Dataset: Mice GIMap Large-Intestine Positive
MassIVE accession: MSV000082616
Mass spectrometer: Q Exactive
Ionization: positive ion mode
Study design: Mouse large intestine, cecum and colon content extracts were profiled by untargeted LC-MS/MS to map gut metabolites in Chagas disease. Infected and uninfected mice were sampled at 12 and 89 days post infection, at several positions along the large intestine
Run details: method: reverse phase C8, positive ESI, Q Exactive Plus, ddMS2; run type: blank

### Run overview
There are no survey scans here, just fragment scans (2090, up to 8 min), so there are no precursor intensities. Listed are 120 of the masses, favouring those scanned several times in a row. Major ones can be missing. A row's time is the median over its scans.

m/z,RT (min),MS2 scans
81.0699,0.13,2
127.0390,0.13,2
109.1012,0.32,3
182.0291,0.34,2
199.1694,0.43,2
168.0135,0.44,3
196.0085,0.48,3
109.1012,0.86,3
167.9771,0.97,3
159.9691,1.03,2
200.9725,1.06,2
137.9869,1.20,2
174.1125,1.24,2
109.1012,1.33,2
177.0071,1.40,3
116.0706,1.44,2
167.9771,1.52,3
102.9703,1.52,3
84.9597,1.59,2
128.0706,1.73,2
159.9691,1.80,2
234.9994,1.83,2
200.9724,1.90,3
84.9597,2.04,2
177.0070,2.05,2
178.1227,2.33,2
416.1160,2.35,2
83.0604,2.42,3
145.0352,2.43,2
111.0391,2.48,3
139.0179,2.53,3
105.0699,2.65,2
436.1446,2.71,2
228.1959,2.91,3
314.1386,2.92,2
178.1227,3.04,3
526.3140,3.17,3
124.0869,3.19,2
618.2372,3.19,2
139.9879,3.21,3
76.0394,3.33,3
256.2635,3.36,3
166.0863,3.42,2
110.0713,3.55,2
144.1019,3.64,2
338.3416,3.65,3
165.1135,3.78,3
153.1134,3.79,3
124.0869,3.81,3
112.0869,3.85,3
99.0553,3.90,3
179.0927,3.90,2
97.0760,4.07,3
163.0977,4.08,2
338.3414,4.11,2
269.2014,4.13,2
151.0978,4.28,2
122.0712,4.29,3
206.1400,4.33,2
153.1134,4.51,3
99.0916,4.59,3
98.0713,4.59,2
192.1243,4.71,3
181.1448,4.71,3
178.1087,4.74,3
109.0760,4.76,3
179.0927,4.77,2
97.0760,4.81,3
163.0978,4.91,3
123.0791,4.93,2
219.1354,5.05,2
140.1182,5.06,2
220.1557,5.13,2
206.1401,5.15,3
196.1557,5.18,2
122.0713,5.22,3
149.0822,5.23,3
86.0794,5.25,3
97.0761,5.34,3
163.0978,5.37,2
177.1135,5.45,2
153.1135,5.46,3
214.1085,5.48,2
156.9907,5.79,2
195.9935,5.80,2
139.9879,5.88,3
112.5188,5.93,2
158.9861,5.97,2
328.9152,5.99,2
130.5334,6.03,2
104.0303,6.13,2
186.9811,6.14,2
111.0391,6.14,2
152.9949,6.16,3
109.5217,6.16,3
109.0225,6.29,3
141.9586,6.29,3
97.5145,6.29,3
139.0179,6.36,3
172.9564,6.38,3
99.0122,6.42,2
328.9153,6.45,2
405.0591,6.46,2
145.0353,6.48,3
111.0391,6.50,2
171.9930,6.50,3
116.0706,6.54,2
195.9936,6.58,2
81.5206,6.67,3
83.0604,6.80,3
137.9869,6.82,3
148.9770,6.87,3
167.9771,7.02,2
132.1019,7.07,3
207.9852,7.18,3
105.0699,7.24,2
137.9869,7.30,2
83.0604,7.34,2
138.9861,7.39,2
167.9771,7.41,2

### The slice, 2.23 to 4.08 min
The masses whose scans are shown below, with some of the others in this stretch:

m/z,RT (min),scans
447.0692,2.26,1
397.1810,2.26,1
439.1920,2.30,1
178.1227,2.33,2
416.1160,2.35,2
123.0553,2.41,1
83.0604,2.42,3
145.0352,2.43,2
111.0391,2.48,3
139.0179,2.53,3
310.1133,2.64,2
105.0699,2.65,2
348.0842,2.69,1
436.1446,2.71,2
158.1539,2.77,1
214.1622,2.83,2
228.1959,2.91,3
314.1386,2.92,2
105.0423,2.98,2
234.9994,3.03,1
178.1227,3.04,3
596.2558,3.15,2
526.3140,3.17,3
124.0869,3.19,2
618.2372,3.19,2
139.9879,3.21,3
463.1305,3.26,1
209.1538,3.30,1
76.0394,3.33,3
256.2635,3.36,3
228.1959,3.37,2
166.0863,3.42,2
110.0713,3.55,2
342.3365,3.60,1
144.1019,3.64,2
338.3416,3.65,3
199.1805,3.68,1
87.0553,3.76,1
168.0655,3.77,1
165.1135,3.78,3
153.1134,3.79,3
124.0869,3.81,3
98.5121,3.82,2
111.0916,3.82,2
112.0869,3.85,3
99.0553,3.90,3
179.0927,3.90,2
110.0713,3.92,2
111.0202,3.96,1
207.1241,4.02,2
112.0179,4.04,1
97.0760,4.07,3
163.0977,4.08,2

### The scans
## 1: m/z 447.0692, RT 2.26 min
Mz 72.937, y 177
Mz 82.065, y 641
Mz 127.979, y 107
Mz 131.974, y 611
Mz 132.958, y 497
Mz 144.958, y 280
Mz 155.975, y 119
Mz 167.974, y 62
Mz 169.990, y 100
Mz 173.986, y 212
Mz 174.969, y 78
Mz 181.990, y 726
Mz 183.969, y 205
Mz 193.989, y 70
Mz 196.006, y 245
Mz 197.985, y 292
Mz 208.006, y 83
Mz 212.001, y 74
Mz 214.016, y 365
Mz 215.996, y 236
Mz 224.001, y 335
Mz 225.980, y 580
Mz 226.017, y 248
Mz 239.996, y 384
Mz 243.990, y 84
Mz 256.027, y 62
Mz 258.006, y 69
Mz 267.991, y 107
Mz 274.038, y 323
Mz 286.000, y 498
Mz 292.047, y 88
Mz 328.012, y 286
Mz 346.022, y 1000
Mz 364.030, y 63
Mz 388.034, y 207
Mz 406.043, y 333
Fragments with one fitting formula: 82.065 C5H8N+. No confident formula. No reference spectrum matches.

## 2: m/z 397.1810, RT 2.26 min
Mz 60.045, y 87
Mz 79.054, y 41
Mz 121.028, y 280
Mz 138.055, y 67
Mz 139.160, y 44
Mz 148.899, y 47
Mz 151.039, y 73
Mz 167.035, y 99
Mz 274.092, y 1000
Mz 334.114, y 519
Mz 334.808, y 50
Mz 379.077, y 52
Fragments with one fitting formula: 138.055 C7H8NO2+, 60.045 C2H6NO+. No confident formula. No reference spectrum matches.

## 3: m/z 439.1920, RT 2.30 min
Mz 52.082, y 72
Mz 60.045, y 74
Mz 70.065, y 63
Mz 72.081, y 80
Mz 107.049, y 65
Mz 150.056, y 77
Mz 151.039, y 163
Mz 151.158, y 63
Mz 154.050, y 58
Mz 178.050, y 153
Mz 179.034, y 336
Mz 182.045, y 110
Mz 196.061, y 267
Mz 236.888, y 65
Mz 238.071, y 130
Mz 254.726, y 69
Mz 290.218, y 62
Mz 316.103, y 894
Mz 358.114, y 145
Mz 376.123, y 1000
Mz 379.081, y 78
Likely formula C17H27NO11 ([M+NH4]+, ion C17H31N2O11+). Estimated probability 0.86.
Peaks:
60.045: C2H6NO+
70.065: C4H8N+
72.081: C4H10N+
107.049: C7H7O+
150.056: C8H8NO2+
151.039: C8H7O3+
154.050: C7H8NO3+
178.050: C9H8NO3+
179.034: C9H7O4+
182.045: C8H8NO4+
196.061: C9H10NO4+
238.071: C11H12NO5+
358.114: C15H20NO9+
376.123: C15H22NO10+

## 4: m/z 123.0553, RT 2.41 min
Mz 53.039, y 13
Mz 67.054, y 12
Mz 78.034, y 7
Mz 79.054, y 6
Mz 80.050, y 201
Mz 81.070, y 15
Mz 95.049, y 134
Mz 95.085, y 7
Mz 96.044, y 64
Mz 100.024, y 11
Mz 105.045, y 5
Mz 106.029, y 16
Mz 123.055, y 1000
Tentatively Nicotinamide, NC(=O)c1cccnc1 or a related isomer (C6H6N2O, [M+H]+). Estimated probability 0.68.
Peaks:
53.039: C4H5+ (C2H2N2O lost)
67.054: C5H7+ (CN2O lost)
80.050: C5H6N+ (HNCO lost)
96.044: C5H6NO+ (HCN lost)
106.029: C6H4NO+ (NH3 lost)
123.055: precursor
Ranked candidates for C6H6N2O [M+H]+:
Nicotinamide, NC(=O)c1cccnc1 (42%)
something else (58%)

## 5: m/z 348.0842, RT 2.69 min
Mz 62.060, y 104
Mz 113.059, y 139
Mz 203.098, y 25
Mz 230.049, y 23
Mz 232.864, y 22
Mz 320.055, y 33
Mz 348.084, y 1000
Fragments with one fitting formula: 113.059 C6H9O2+, 62.060 C2H8NO+. No confident formula. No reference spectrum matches.

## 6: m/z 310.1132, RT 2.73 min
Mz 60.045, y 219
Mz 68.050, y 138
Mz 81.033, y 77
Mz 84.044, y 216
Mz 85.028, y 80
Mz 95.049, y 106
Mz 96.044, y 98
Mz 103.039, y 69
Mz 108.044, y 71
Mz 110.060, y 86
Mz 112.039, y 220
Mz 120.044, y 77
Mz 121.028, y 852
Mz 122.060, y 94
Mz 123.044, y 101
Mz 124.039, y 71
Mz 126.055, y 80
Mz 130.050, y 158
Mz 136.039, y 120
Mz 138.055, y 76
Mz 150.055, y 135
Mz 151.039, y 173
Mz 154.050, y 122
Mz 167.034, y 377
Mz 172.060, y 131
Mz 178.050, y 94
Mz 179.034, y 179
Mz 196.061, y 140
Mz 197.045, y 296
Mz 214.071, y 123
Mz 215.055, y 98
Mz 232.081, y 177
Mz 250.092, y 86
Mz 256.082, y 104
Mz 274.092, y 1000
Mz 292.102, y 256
[M+H]+ of C11H19NO9; best candidate, uncertain: N-acetylneuraminate, CC(=O)NC1C(O)CC(O)(C(=O)O)OC1C(O)C(O)CO. Estimated probability 0.50.
Peaks:
60.045: C2H6NO+
68.050: C4H6N+
81.033: C5H5O+
84.044: C4H6NO+
85.028: C4H5O2+
95.049: C6H7O+
96.044: C5H6NO+
103.039: C4H7O3+
108.044: C6H6NO+
110.060: C6H8NO+
112.039: C5H6NO2+ (C6H14O7 lost)
120.044: C7H6NO+
121.028: C7H5O2+
122.060: C7H8NO+
123.044: C7H7O2+
124.039: C6H6NO2+
126.055: C6H8NO2+ (C5H12O7 lost)
130.050: C5H8NO3+ (C6H12O6 lost)
136.039: C7H6NO2+
138.055: C7H8NO2+
150.055: C8H8NO2+
151.039: C8H7O3+
154.050: C7H8NO3+
167.034: C8H7O4+
172.060: C7H10NO4+ (C4H10O5 lost)
178.050: C9H8NO3+
179.034: C9H7O4+
196.061: C9H10NO4+
197.045: C9H9O5+
214.071: C9H12NO5+
215.055: C9H11O6+
232.081: C9H14NO6+ (C2H6O3 lost)
250.092: C9H16NO7+ (C2H4O2 lost)
256.082: C11H14NO6+ (3 H2O lost)
274.092: C11H16NO7+ (2 H2O lost)
292.102: C11H18NO8+ (H2O lost)
Ranked candidates for C11H19NO9 [M+H]+:
N-acetylneuraminate, CC(=O)NC1C(O)CC(O)(C(=O)O)OC1C(O)C(O)CO (50%)
Aceneuramic acid, CC(=O)NC(C(O)CC(=O)C(=O)O)C(O)C(O)C(O)CO (6%)
something else (44%)

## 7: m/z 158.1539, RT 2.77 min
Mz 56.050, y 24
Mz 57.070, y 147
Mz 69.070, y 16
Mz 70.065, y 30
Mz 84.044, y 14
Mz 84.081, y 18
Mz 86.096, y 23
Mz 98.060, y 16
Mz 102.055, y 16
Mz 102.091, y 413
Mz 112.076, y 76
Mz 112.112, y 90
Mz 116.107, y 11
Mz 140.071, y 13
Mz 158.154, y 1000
Likely formula C9H19NO ([M+H]+, ion C9H20NO+). Estimated probability 0.89.
Peaks:
56.050: C3H6N+ (C6H14O lost)
57.070: C4H9+ (C5H11NO lost)
70.065: C4H8N+ (C5H12O lost)
84.081: C5H10N+ (C4H10O lost)
86.096: C5H12N+ (C4H8O lost)
102.091: C5H12NO+ (C4H8 lost)
112.112: C7H14N+ (C2H6O lost)
158.154: precursor

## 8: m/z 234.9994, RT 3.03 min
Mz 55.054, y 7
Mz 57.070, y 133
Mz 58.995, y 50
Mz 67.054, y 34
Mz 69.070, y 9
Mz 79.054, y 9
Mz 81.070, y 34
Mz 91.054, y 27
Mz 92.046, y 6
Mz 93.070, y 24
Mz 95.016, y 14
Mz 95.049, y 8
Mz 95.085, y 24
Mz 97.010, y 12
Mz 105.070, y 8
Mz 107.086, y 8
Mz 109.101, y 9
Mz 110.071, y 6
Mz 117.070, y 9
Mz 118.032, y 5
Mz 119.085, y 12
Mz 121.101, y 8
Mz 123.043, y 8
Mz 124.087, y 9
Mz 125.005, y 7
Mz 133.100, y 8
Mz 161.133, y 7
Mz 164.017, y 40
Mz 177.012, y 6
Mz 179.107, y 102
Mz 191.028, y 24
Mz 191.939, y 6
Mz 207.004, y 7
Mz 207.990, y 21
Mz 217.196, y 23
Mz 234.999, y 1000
Likely formula C10H6N2OS2 ([M+H]+, ion C10H7N2OS2+).

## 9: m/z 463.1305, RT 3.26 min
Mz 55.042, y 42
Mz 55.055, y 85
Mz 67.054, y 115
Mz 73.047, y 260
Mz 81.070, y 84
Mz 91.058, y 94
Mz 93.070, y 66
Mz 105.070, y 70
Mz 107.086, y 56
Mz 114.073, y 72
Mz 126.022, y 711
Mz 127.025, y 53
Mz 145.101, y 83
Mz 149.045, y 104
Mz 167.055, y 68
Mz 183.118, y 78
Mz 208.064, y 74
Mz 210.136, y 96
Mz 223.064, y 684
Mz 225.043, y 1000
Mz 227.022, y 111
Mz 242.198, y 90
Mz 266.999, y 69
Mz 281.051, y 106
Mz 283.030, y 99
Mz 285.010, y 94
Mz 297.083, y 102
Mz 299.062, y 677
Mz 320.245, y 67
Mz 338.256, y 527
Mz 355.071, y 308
Fragments with one fitting formula: 149.045 C5H9O5+, 145.101 C11H13+, 107.086 C8H11+, 105.070 C8H9+, 93.070 C7H9+, 81.070 C6H9+, 67.054 C5H7+, 55.055 C4H7+. No confident formula. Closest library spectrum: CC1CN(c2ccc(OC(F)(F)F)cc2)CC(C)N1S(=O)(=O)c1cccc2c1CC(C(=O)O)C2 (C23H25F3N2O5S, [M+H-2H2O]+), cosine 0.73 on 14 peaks; too weak to name it.

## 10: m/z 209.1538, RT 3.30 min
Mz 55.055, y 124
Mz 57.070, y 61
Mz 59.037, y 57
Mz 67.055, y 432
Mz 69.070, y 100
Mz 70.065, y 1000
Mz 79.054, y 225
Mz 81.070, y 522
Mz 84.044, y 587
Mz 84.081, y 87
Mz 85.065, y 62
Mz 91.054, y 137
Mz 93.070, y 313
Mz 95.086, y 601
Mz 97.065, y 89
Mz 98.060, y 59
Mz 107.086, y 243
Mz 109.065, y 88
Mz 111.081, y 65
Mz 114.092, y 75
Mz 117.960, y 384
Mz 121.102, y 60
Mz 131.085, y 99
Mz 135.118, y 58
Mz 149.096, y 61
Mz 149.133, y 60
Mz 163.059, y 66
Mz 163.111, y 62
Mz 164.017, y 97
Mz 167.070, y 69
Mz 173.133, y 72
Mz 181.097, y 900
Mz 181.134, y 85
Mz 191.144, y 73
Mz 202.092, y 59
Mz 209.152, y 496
Fragments with one fitting formula: 149.096 C10H13O+, 121.102 C9H13+, 109.065 C7H9O+, 107.086 C8H11+, 97.065 C6H9O+, 95.086 C7H11+, 93.070 C7H9+, 91.054 C7H7+, 85.065 C5H9O+, 81.070 C6H9+, 79.054 C6H7+, 69.070 C5H9+, 67.055 C5H7+, 57.070 C4H9+, 55.055 C4H7+. No confident formula. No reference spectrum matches.

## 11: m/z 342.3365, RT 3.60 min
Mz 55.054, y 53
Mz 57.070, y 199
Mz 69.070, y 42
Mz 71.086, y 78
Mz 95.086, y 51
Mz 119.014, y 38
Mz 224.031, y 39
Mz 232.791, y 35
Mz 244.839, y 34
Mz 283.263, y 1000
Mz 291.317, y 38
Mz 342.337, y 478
[M]+ of C21H44NO2; probably hexadecanoylcholine, CCCCCCCCCCCCCCCC(=O)OCC[N+](C)(C)C or a near isomer. Estimated probability 0.70. Class: Organonitrogen compounds.
Peaks:
55.054: C4H7+
57.070: C4H9+
69.070: C5H9+
71.086: C5H11+
95.086: C7H11+
283.263: C18H35O2+ (C3H9N lost)
342.337: precursor

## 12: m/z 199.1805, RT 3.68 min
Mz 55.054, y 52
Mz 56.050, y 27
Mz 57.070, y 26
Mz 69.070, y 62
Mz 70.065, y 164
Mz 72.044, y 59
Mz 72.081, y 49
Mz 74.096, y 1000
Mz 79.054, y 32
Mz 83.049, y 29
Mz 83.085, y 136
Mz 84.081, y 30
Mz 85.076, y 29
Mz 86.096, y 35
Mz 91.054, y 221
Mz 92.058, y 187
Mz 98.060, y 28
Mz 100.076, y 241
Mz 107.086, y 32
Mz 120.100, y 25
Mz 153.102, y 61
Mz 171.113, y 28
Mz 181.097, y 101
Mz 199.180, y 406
Likely formula C11H22N2O ([M+H]+, ion C11H23N2O+). Estimated probability 0.91. Class: Organic carbonic acids and derivatives. A better scan would help confirm this.
Peaks:
55.054: C4H7+ (C7H16N2O lost)
69.070: C5H9+ (C6H14N2O lost)
70.065: C4H8N+ (C7H15NO lost)
72.044: C3H6NO+ (C8H17N lost)
72.081: C4H10N+ (C7H13NO lost)
74.096: C4H12N+ (C7H11NO lost)
83.085: C6H11+ (C5H12N2O lost)
91.054: C7H7+
100.076: C5H10NO+ (C6H13N lost)
199.180: precursor
Ranked candidates for C11H22N2O [M+H]+:
3-cyclohexyl-1,1-diethylurea, CCN(CC)C(=O)NC1CCCCC1 (35%)
3-(cyclopentylmethyl)-1,1-diethylurea, CCN(CC)C(=O)NCC1CCCC1 (3%)
something else (62%)

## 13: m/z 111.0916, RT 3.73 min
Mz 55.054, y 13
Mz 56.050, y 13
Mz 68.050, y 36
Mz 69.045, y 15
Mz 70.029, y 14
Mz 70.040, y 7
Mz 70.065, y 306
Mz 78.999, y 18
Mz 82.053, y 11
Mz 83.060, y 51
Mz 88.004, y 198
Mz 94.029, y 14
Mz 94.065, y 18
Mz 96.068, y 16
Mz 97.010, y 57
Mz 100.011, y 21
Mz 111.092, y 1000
Ion formula C6H11N2+; adduct and structure open. Estimated probability 1.00.
Peaks:
55.054: C4H7+ (C2H4N2 lost)
56.050: C3H6N+ (C3H5N lost)
68.050: C4H6N+ (C2H5N lost)
69.045: C3H5N2+ (C3H6 lost)
70.065: C4H8N+ (C2H3N lost)
83.060: C4H7N2+ (C2H4 lost)
94.065: C6H8N+ (NH3 lost)
111.092: precursor

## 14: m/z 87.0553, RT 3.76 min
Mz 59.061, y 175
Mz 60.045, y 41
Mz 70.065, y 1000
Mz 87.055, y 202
Best ion formula, uncertain: C3H7N2O+. This spectrum alone may not be enough to confirm it.

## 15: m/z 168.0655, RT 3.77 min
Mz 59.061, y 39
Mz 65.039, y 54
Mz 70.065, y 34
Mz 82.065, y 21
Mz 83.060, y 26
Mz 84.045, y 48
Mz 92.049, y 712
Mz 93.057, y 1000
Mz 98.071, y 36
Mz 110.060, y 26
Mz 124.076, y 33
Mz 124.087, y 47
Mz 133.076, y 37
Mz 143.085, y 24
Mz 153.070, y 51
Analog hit: 3-Pyridylacetic acid | O=C(O)Cc1cccnc1 | [M+H]+ | delta +30.0106 | +CH2O. Likely C8H9NO3, observed as [M+H]+. The formula is firmer than the structure.
Peaks:
65.039: C5H5+ (C3H5NO3 lost)
82.065: C5H8N+ (C3H2O3 lost)
92.049: C6H6N+ (C2H4O3 lost)
93.057: C6H7N+•
110.060: C6H8NO+ (C2H2O2 lost)
124.076: C7H10NO+ (CO2 lost)

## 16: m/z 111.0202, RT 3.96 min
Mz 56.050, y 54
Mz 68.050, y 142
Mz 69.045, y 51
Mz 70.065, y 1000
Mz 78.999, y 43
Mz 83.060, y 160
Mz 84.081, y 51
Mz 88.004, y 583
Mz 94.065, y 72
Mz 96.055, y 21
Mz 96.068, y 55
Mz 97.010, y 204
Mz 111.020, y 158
No confident formula. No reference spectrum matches.

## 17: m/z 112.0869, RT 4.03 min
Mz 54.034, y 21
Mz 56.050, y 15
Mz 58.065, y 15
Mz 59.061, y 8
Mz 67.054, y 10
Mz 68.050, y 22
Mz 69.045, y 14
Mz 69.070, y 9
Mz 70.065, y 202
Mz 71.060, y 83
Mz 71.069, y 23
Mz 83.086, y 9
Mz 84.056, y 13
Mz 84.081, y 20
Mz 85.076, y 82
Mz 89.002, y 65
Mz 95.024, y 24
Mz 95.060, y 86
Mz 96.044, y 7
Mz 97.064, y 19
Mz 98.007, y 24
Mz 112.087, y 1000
Ion formula C5H10N3+; adduct and structure open. Estimated probability 1.00.
Peaks:
54.034: C3H4N+ (C2H6N2 lost)
56.050: C3H6N+ (C2H4N2 lost)
58.065: C3H8N+ (C2H2N2 lost)
59.061: C2H7N2+ (C3H3N lost)
68.050: C4H6N+ (CH4N2 lost)
69.045: C3H5N2+ (C2H5N lost)
70.065: C4H8N+ (CH2N2 lost)
71.060: C3H7N2+ (C2H3N lost)
84.056: C3H6N3+ (C2H4 lost)
85.076: C4H9N2+ (HCN lost)
95.060: C5H7N2+ (NH3 lost)
112.087: precursor

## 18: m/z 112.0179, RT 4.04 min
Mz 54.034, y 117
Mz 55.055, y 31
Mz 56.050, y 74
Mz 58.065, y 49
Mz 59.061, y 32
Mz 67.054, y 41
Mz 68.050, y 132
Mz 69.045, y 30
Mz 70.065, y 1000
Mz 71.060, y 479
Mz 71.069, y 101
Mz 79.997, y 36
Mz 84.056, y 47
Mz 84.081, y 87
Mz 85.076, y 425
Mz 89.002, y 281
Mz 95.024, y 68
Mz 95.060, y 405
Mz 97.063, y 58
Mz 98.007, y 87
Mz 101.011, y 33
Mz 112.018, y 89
No confident formula. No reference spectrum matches.

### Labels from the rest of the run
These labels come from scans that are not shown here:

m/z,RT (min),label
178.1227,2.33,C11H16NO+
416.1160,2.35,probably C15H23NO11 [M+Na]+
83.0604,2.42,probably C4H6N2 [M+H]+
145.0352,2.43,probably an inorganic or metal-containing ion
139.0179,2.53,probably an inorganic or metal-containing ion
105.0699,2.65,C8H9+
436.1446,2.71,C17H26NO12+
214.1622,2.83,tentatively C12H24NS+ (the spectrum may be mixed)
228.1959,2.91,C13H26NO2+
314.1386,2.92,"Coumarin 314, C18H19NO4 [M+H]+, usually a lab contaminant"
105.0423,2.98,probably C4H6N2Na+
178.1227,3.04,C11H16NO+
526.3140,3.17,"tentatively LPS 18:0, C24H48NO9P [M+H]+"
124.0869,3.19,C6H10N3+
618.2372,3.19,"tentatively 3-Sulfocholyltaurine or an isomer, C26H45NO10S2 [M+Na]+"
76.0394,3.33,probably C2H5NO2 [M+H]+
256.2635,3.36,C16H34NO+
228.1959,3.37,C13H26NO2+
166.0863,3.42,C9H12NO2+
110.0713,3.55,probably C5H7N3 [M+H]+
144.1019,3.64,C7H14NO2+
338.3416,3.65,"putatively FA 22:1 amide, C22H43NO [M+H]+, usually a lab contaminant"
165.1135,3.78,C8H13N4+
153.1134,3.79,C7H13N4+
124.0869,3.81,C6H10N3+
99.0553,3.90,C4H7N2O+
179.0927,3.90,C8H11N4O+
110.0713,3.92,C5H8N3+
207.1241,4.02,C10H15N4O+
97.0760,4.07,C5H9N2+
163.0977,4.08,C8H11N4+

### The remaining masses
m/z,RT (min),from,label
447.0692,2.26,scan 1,no label
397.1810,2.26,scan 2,no label
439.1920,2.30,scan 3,probably C17H27NO11 [M+NH4]+
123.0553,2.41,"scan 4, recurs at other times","tentatively Nicotinamide or an isomer, C6H6N2O [M+H]+ (perhaps background, or a peak's tail)"
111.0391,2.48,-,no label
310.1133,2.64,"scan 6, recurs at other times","tentatively N-acetylneuraminate, C11H19NO9 [M+H]+ (perhaps background, or a peak's tail)"
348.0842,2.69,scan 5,no label
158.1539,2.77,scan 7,probably C9H19NO [M+H]+
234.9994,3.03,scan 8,probably C10H6N2OS2 [M+H]+
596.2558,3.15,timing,probably [M+H]+ of the molecule that gives 618.2372 (tentatively 3-Sulfocholyltaurine or an isomer)
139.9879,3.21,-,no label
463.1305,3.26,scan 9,no label
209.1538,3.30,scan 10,no label
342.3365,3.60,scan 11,"likely hexadecanoylcholine or an isomer, C21H44NO2 [M]+"
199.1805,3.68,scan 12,probably C11H22N2O [M+H]+
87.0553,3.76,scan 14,tentatively C3H7N2O+
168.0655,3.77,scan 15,probably C8H9NO3 [M+H]+
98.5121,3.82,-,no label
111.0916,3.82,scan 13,C6H11N2+
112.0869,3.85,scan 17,C5H10N3+
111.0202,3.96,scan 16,no label
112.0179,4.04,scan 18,no label

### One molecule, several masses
- At 3.19 min, 2 masses probably come from one molecule, tentatively 3-Sulfocholyltaurine or an isomer (C26H45NO10S2): 618.2372 [M+Na]+ and 596.2558 [M+H]+.